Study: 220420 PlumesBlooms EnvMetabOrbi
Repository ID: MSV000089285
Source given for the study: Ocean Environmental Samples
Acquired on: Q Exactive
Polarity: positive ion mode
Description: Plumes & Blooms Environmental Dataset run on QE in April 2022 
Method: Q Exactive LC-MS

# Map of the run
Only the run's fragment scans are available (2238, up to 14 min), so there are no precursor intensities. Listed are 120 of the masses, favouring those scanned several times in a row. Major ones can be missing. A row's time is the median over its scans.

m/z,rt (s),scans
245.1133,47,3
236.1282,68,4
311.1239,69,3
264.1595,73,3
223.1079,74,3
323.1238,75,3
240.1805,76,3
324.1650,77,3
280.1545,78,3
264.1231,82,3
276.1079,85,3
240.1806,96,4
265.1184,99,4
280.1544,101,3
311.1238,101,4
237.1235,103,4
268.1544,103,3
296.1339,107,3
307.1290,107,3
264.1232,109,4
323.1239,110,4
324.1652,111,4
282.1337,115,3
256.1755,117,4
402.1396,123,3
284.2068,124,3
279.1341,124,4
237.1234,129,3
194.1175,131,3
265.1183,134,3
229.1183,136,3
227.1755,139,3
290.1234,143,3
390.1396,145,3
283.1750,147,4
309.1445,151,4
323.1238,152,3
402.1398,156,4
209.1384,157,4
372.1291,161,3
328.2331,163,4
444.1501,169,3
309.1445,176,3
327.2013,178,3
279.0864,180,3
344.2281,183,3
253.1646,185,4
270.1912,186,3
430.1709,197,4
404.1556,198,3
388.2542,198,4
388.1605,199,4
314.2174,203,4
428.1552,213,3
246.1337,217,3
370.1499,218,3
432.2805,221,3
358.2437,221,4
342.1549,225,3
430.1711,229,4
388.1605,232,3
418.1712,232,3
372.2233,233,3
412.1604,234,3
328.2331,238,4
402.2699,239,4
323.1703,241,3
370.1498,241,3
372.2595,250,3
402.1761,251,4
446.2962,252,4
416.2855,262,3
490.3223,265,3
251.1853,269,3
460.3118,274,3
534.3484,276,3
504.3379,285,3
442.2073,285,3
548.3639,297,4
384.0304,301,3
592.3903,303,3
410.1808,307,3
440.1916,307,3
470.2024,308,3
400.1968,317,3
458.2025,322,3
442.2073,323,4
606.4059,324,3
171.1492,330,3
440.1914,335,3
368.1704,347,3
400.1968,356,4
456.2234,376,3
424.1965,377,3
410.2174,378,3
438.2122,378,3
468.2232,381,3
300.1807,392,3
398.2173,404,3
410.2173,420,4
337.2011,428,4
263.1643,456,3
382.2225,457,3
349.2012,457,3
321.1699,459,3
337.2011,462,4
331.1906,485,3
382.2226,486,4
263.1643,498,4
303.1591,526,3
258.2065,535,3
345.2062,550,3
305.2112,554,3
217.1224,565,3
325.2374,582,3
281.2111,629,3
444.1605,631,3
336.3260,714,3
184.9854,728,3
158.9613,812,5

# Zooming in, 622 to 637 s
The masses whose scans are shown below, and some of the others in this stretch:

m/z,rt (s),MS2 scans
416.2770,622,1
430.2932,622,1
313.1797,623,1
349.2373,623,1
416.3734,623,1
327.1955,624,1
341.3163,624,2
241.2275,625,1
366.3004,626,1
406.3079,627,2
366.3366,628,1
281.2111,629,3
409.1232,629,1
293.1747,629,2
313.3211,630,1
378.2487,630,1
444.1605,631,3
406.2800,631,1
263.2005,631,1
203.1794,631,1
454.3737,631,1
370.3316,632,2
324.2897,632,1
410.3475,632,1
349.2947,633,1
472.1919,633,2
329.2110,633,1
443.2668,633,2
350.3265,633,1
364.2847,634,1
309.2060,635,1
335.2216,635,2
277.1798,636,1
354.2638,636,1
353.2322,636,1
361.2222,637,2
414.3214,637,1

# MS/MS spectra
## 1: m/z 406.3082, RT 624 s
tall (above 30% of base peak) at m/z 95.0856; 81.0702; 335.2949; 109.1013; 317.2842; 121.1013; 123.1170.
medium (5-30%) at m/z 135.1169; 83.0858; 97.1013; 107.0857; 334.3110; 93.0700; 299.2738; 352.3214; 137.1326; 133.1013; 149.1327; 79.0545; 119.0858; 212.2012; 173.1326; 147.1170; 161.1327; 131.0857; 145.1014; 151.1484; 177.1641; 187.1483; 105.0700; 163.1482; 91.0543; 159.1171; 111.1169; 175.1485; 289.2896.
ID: Ranked ion formulas (unconfirmed): C21H45NO4P+, score 0.42. Small ions: 173.1326 C13H17+, 163.1482 C12H19+, 161.1327 C12H17+, 159.1171 C12H15+, 151.1484 C11H19+, 149.1327 C11H17+, 147.1170 C11H15+, 145.1014 C11H13+, 137.1326 C10H17+, 135.1169 C10H15+, 133.1013 C10H13+, 131.0857 C10H11+, 123.1170 C9H15+, 121.1013 C9H13+, 119.0858 C9H11+, 111.1169 C8H15+, 109.1013 C8H13+, 107.0857 C8H11+, 105.0700 C8H9+, 97.1013 C7H13+, 95.0856 C7H11+, 93.0700 C7H9+, 91.0543 C7H7+, 83.0858 C6H11+, 81.0702 C6H9+, 79.0545 C6H7+.

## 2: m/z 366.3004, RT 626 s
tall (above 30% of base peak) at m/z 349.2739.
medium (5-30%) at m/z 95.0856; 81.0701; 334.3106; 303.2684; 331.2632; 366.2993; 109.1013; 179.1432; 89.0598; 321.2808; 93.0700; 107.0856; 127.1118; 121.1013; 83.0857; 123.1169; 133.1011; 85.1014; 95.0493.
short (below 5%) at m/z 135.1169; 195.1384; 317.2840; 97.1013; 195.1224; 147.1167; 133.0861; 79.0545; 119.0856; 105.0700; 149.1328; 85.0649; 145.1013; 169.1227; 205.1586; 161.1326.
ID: Ion formula C22H40NO3+; adduct and structure open. Estimated probability 1.00.
Peak formulas, by exact mass:
  79.0545 = C6H7+
  81.0701 = C6H9+
  83.0857 = C6H11+
  85.1014 = C6H13+
  93.0700 = C7H9+
  95.0493 = C6H7O+
  95.0856 = C7H11+
  97.1013 = C7H13+
  107.0856 = C8H11+
  109.1013 = C8H13+
  119.0856 = C9H11+
  121.1013 = C9H13+
  123.1169 = C9H15+
  127.1118 = C8H15O+
  133.1011 = C10H13+
  135.1169 = C10H15+
  147.1167 = C11H15+
  179.1432 = C12H19O+ loss of C10H21NO2
  195.1384 = C12H19O2+ loss of C10H21NO
  303.2684 = C21H35O+ loss of CH5NO2
  331.2632 = C22H35O2+ loss of H2O + NH3
  349.2739 = C22H37O3+ loss of NH3
  366.2993 = C22H40NO3+ (precursor)

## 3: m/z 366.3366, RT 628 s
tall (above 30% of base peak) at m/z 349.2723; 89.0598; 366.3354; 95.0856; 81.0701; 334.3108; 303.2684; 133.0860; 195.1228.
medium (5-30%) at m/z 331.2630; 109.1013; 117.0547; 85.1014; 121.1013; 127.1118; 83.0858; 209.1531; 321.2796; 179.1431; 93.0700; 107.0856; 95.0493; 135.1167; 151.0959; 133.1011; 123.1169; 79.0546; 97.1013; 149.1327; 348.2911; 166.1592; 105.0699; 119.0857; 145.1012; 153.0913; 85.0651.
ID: Ion formula probably C23H44NO2+. Another ion of the same compound would help confirm this. Estimated probability 0.67.
Peak formulas, by exact mass:
  79.0546 = C6H7+
  81.0701 = C6H9+
  83.0858 = C6H11+
  85.0651 = C5H9O+
  85.1014 = C6H13+
  93.0700 = C7H9+
  95.0493 = C6H7O+
  95.0856 = C7H11+
  97.1013 = C7H13+
  105.0699 = C8H9+
  107.0856 = C8H11+
  109.1013 = C8H13+
  119.0857 = C9H11+
  121.1013 = C9H13+
  123.1169 = C9H15+
  127.1118 = C8H15O+
  133.1011 = C10H13+
  135.1167 = C10H15+
  145.1012 = C11H13+
  149.1327 = C11H17+
  153.0913 = C9H13O2+
  166.1592 = C11H20N+
  179.1431 = C12H19O+ loss of C11H25NO
  209.1531 = C13H21O2+ loss of C10H23N
  303.2684 = C21H35O+
  321.2796 = C21H37O2+ loss of C2H7N
  334.3108 = C22H40NO+ loss of CH4O
  366.3354 = C23H44NO2+ (precursor)

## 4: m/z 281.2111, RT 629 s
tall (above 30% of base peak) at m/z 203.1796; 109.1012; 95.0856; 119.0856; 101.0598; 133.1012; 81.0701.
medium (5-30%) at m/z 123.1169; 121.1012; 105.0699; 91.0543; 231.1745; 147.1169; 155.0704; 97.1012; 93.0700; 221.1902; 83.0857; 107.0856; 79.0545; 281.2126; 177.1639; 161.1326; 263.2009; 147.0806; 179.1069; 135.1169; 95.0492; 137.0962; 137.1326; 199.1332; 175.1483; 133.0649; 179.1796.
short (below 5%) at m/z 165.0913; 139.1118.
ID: Ion formula C17H29O3+; adduct and structure open. Estimated probability 1.00.
Peak formulas, by exact mass:
  79.0545 = C6H7+
  81.0701 = C6H9+
  83.0857 = C6H11+ loss of C11H18O3
  91.0543 = C7H7+ loss of C10H22O3
  93.0700 = C7H9+ loss of C10H20O3
  95.0492 = C6H7O+ loss of C11H22O2
  95.0856 = C7H11+ loss of C10H18O3
  97.1012 = C7H13+ loss of C10H16O3
  101.0598 = C5H9O2+ loss of C12H20O
  105.0699 = C8H9+ loss of C9H20O3
  107.0856 = C8H11+ loss of C9H18O3
  109.1012 = C8H13+ loss of C9H16O3
  119.0856 = C9H11+ loss of C8H18O3
  121.1012 = C9H13+ loss of C8H16O3
  123.1169 = C9H15+ loss of C8H14O3
  133.0649 = C9H9O+
  133.1012 = C10H13+ loss of C7H16O3
  135.1169 = C10H15+ loss of C7H14O3
  137.0962 = C9H13O+ loss of C8H16O2
  137.1326 = C10H17+ loss of C7H12O3
  139.1118 = C9H15O+ loss of C8H14O2
  147.0806 = C10H11O+
  147.1169 = C11H15+ loss of C6H14O3
  155.0704 = C8H11O3+ loss of C9H18
  161.1326 = C12H17+ loss of C5H12O3
  165.0913 = C10H13O2+ loss of C7H16O
  175.1483 = C13H19+ loss of C4H10O3
  177.1639 = C13H21+ loss of C4H8O3
  179.1069 = C11H15O2+ loss of C6H14O
  179.1796 = C13H23+ loss of C4H6O3
  199.1332 = C11H19O3+ loss of C6H10
  203.1796 = C15H23+ loss of C2H6O3
  221.1902 = C15H25O+ loss of C2H4O2
  231.1745 = C16H23O+
  263.2009 = C17H27O2+ loss of H2O
  281.2126 = C17H29O3+ (precursor)

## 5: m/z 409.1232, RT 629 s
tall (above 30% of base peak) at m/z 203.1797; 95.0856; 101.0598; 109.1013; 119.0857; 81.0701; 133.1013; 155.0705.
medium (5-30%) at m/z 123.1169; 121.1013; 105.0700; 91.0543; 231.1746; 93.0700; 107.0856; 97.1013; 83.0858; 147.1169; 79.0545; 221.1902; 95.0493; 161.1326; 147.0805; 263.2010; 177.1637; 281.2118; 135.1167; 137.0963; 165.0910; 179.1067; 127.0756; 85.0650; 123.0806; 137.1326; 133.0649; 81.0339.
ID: Ranked ion formulas (unconfirmed): C21H26ClO4S+, score 0.14. Small ions: 165.0910 C10H13O2+, 161.1326 C12H17+, 155.0705 C8H11O3+, 147.1169 C11H15+, 137.1326 C10H17+, 137.0963 C9H13O+, 135.1167 C10H15+, 133.1013 C10H13+, 127.0756 C7H11O2+, 123.1169 C9H15+, 123.0806 C8H11O+, 121.1013 C9H13+, 119.0857 C9H11+, 109.1013 C8H13+, 107.0856 C8H11+, 105.0700 C8H9+, 101.0598 C5H9O2+, 97.1013 C7H13+, 95.0856 C7H11+, 95.0493 C6H7O+, 93.0700 C7H9+, 91.0543 C7H7+, 85.0650 C5H9O+, 83.0858 C6H11+, 81.0701 C6H9+, 81.0339 C5H5O+, 79.0545 C6H7+. Commonly read as 91.0543 (benzyl or tropylium), though other structures fit.

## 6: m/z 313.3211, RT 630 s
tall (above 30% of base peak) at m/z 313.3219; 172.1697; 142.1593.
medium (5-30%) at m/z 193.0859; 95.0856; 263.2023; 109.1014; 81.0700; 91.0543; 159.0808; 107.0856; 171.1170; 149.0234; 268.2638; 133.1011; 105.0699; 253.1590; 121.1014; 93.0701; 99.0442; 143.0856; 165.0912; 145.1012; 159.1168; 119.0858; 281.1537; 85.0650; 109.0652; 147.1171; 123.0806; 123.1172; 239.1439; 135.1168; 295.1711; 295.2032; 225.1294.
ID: Ion C19H41N2O+, likely [M+H]+ of C19H40N2O; structure open. Estimated probability 0.90. Class: Carboxylic acids and derivatives. This scan alone may not settle the call.
Peak formulas, by exact mass:
  81.0700 = C6H9+
  85.0650 = C5H9O+
  91.0543 = C7H7+
  93.0701 = C7H9+
  95.0856 = C7H11+
  105.0699 = C8H9+
  107.0856 = C8H11+
  109.0652 = C7H9O+
  109.1014 = C8H13+
  119.0858 = C9H11+
  121.1014 = C9H13+
  123.0806 = C8H11O+
  123.1172 = C9H15+
  133.1011 = C10H13+
  135.1168 = C10H15+
  142.1593 = C9H20N+ loss of C10H21NO
  147.1171 = C11H15+
  172.1697 = C10H22NO+ loss of C9H19N
  268.2638 = C17H34NO+ loss of C2H7N
  313.3219 = C19H41N2O+ (precursor)

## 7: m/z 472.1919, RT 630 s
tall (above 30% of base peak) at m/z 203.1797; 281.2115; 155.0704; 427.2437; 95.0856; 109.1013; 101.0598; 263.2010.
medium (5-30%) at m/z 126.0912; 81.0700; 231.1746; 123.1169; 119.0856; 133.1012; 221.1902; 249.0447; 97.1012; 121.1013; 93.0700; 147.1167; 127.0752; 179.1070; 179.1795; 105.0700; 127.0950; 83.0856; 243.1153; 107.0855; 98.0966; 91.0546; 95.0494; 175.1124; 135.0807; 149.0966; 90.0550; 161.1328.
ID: Ranked ion formulas (unconfirmed): C20H30N3O10+, score 0.08. Small ions: 161.1328 C12H17+, 155.0704 C8H11O3+, 149.0966 C10H13O+, 147.1167 C11H15+, 135.0807 C9H11O+, 133.1012 C10H13+, 127.0752 C7H11O2+, 126.0912 C7H12NO+, 123.1169 C9H15+, 121.1013 C9H13+, 119.0856 C9H11+, 109.1013 C8H13+, 107.0855 C8H11+, 105.0700 C8H9+, 101.0598 C5H9O2+, 98.0966 C6H12N+, 97.1012 C7H13+, 95.0856 C7H11+, 95.0494 C6H7O+, 93.0700 C7H9+, 91.0546 C7H7+, 90.0550 C3H8NO2+, 83.0856 C6H11+, 81.0700 C6H9+.

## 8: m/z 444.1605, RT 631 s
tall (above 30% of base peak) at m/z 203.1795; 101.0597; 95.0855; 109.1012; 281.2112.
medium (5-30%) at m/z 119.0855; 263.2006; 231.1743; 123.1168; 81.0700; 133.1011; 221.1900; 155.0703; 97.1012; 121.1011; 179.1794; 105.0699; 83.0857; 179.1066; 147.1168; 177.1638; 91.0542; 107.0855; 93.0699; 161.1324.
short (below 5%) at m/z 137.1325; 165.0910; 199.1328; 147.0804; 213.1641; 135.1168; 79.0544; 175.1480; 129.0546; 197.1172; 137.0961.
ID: Ranked ion formulas (unconfirmed): C20H31NO6PS+, score 0.08. Small ions: 161.1324 C12H17+, 155.0703 C8H11O3+, 147.1168 C11H15+, 133.1011 C10H13+, 123.1168 C9H15+, 121.1011 C9H13+, 119.0855 C9H11+, 109.1012 C8H13+, 107.0855 C8H11+, 105.0699 C8H9+, 101.0597 C5H9O2+, 97.1012 C7H13+, 95.0855 C7H11+, 93.0699 C7H9+, 91.0542 C7H7+, 83.0857 C6H11+, 81.0700 C6H9+.

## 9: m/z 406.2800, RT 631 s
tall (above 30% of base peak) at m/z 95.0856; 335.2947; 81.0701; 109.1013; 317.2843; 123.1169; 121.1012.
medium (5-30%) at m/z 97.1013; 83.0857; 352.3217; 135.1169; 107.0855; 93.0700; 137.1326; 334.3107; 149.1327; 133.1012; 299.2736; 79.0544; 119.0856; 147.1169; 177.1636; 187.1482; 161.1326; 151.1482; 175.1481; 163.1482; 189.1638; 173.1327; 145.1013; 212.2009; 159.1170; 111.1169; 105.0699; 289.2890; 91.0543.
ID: Ion formula probably C20H40NO7+. Estimated probability 0.53.
Peak formulas, by exact mass:
  79.0544 = C6H7+
  81.0701 = C6H9+
  83.0857 = C6H11+
  91.0543 = C7H7+
  93.0700 = C7H9+
  95.0856 = C7H11+
  97.1013 = C7H13+
  105.0699 = C8H9+
  107.0855 = C8H11+
  109.1013 = C8H13+
  111.1169 = C8H15+
  119.0856 = C9H11+
  121.1012 = C9H13+
  123.1169 = C9H15+
  133.1012 = C10H13+
  135.1169 = C10H15+
  137.1326 = C10H17+
  145.1013 = C11H13+
  147.1169 = C11H15+
  149.1327 = C11H17+
  151.1482 = C11H19+
  159.1170 = C12H15+
  161.1326 = C12H17+
  163.1482 = C12H19+
  173.1327 = C13H17+
  175.1481 = C13H19+
  177.1636 = C13H21+
  187.1482 = C14H19+
  189.1638 = C14H21+
  212.2009 = C13H26NO+ loss of C7H14O6

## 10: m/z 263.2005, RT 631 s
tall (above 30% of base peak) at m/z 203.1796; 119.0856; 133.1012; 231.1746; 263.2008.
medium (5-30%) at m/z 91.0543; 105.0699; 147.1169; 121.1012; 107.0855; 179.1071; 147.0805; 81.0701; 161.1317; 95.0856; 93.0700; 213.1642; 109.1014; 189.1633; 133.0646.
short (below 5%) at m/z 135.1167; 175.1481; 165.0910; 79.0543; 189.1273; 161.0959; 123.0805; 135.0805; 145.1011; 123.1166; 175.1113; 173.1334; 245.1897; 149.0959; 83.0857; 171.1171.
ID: Ion formula C17H27O2+; adduct and structure open. Estimated probability 1.00.
Peak formulas, by exact mass:
  79.0543 = C6H7+ loss of C11H20O2
  81.0701 = C6H9+ loss of C11H18O2
  91.0543 = C7H7+ loss of C10H20O2
  93.0700 = C7H9+ loss of C10H18O2
  95.0856 = C7H11+ loss of C10H16O2
  105.0699 = C8H9+ loss of C9H18O2
  107.0855 = C8H11+ loss of C9H16O2
  109.1014 = C8H13+ loss of C9H14O2
  119.0856 = C9H11+ loss of C8H16O2
  121.1012 = C9H13+ loss of C8H14O2
  133.0646 = C9H9O+ loss of C8H18O
  133.1012 = C10H13+ loss of C7H14O2
  135.1167 = C10H15+ loss of C7H12O2
  147.0805 = C10H11O+ loss of C7H16O
  147.1169 = C11H15+ loss of C6H12O2
  161.1317 = C12H17+ loss of C5H10O2
  165.0910 = C10H13O2+ loss of C7H14
  175.1481 = C13H19+ loss of C4H8O2
  179.1071 = C11H15O2+ loss of C6H12
  189.1633 = C14H21+ loss of C3H6O2
  203.1796 = C15H23+ loss of C2H4O2
  213.1642 = C16H21+
  231.1746 = C16H23O+ loss of CH4O
  263.2008 = C17H27O2+ (precursor)

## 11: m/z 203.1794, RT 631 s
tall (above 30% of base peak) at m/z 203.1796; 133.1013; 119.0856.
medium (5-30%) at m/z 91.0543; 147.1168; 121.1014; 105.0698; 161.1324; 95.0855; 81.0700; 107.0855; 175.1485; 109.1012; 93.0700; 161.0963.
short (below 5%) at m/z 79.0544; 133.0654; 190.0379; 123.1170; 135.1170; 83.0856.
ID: Ion formula C15H23+; adduct and structure open. Estimated probability 1.00.
Peak formulas, by exact mass:
  79.0544 = C6H7+ loss of C9H16
  81.0700 = C6H9+ loss of C9H14
  83.0856 = C6H11+ loss of C9H12
  91.0543 = C7H7+ loss of C8H16
  93.0700 = C7H9+ loss of C8H14
  95.0855 = C7H11+ loss of C8H12
  105.0698 = C8H9+ loss of C7H14
  107.0855 = C8H11+ loss of C7H12
  109.1012 = C8H13+ loss of C7H10
  119.0856 = C9H11+ loss of C6H12
  121.1014 = C9H13+ loss of C6H10
  123.1170 = C9H15+ loss of C6H8
  133.1013 = C10H13+ loss of C5H10
  135.1170 = C10H15+ loss of C5H8
  147.1168 = C11H15+ loss of C4H8
  161.1324 = C12H17+ loss of C3H6
  175.1485 = C13H19+ loss of C2H4
  203.1796 = C15H23+ (precursor)

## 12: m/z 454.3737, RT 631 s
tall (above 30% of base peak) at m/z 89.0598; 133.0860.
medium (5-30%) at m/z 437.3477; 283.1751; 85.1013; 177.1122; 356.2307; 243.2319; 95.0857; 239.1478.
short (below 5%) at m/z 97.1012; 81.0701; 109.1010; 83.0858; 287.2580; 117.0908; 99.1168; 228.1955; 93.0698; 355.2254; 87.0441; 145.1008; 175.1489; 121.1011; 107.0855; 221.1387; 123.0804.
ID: Tentatively CCCCCCCCCCCOCCOCCOCCOCCOCCOCCO or a related isomer (C23H48O7, [M+NH4]+). Estimated probability 0.65. Class: Organooxygen compounds.
Peak formulas, by exact mass:
  81.0701 = C6H9+
  83.0858 = C6H11+
  85.1013 = C6H13+
  89.0598 = C4H9O2+
  95.0857 = C7H11+
  97.1012 = C7H13+
  109.1010 = C8H13+
  133.0860 = C6H13O3+
  177.1122 = C8H17O4+
  243.2319 = C15H31O2+
  283.1751 = C12H27O7+ loss of C11H25N
  437.3477 = C23H49O7+ loss of NH3

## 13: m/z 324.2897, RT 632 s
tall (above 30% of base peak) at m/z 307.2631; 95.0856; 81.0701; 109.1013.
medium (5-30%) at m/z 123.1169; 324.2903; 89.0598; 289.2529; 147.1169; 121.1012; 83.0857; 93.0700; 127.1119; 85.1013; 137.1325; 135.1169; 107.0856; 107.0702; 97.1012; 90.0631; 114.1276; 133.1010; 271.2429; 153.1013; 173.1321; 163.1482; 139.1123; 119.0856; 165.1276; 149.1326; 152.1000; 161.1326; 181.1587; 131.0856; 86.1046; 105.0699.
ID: Ion formula C20H38NO2+; adduct and structure open. Estimated probability 1.00.
Peak formulas, by exact mass:
  81.0701 = C6H9+
  83.0857 = C6H11+
  85.1013 = C6H13+
  93.0700 = C7H9+
  95.0856 = C7H11+
  97.1012 = C7H13+
  105.0699 = C8H9+
  107.0856 = C8H11+
  109.1013 = C8H13+
  119.0856 = C9H11+
  121.1012 = C9H13+
  123.1169 = C9H15+
  127.1119 = C8H15O+ loss of C12H23NO
  131.0856 = C10H11+
  133.1010 = C10H13+
  135.1169 = C10H15+ loss of C10H23NO2
  137.1325 = C10H17+ loss of C10H21NO2
  139.1123 = C9H15O+ loss of C11H23NO
  147.1169 = C11H15+
  149.1326 = C11H17+ loss of C9H21NO2
  161.1326 = C12H17+
  163.1482 = C12H19+ loss of C8H19NO2
  165.1276 = C11H17O+ loss of C9H21NO
  173.1321 = C13H17+
  181.1587 = C12H21O+ loss of C8H17NO
  271.2429 = C20H31+ loss of 2 H2O + NH3
  289.2529 = C20H33O+ loss of H2O + NH3
  307.2631 = C20H35O2+ loss of NH3
  324.2903 = C20H38NO2+ (precursor)

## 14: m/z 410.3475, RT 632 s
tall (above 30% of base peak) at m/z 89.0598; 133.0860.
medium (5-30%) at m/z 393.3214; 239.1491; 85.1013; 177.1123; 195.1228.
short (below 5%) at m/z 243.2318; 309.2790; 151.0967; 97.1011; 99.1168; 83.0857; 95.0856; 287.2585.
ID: Tentatively 2-[2-[2-[2-(2-undecoxyethoxy)ethoxy]ethoxy]ethoxy]ethanol, CCCCCCCCCCCOCCOCCOCCOCCOCCO or a related isomer (C21H44O6, [M+NH4]+). Estimated probability 0.66.
Peak formulas, by exact mass:
  85.1013 = C6H13+
  151.0967 = C6H15O4+
  195.1228 = C8H19O5+
  239.1491 = C10H23O6+ loss of C11H25N
  309.2790 = C20H37O2+
  393.3214 = C21H45O6+ loss of NH3

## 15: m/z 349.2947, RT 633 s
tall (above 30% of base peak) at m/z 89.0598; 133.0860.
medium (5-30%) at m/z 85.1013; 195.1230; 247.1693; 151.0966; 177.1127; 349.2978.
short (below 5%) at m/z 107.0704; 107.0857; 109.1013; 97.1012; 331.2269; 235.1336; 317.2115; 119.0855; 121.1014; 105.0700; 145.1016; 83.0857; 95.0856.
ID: Tentatively 2-[2-[2-(2-undecoxyethoxy)ethoxy]ethoxy]ethanol, CCCCCCCCCCCOCCOCCOCCOCCO or a related isomer (C19H40O5, [M+H]+). Estimated probability 0.54. Class: Organooxygen compounds.
Peak formulas, by exact mass:
  85.1013 = C6H13+
  107.0704 = C4H11O3+
  151.0966 = C6H15O4+ loss of C13H26O
  195.1230 = C8H19O5+ loss of C11H22
  349.2978 = C19H41O5+ (precursor)

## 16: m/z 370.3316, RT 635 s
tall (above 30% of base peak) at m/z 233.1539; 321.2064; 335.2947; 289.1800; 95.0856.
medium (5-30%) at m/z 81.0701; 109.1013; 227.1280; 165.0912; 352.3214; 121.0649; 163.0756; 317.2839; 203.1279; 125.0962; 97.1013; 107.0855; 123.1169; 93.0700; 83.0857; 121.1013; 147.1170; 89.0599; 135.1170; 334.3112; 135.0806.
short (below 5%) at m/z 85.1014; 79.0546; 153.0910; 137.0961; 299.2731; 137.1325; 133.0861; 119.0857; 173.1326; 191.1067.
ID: Ion formula probably C22H44NO3+.

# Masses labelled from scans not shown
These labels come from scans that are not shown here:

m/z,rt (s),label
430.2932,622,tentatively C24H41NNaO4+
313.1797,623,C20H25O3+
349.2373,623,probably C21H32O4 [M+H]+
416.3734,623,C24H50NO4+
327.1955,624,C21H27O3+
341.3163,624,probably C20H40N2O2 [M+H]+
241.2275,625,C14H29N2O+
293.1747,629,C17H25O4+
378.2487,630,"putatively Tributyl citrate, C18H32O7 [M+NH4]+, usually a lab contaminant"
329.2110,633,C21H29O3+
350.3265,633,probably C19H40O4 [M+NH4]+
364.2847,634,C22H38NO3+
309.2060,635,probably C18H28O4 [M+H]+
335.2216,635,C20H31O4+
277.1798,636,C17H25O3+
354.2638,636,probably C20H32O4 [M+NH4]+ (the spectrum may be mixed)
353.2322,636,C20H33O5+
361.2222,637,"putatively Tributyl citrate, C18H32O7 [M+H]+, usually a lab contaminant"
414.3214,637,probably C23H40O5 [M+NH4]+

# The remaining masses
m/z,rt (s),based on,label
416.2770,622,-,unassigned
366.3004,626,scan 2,C22H40NO3+
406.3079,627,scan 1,unassigned
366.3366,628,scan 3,tentatively C23H44NO2+
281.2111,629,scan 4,C17H29O3+
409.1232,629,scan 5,unassigned
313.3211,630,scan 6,probably C19H40N2O [M+H]+
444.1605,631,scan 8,unassigned
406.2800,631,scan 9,tentatively C20H40NO7+
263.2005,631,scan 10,C17H27O2+
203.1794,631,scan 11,C15H23+
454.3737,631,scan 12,"tentatively CCCCCCCCCCCOCCOCCOCCOCCOCCOCCO or an isomer, C23H48O7 [M+NH4]+, usually a lab contaminant"
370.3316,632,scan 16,tentatively C22H44NO3+
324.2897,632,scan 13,C20H38NO2+
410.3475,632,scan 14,"tentatively 2-[2-[2-[2-(2-undecoxyethoxy)ethoxy]ethoxy]ethoxy]ethanol or an isomer, C21H44O6 [M+NH4]+, usually a lab contaminant"
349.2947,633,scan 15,"tentatively 2-[2-[2-(2-undecoxyethoxy)ethoxy]ethoxy]ethanol or an isomer, C19H40O5 [M+H]+, usually a lab contaminant"
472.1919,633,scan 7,unassigned
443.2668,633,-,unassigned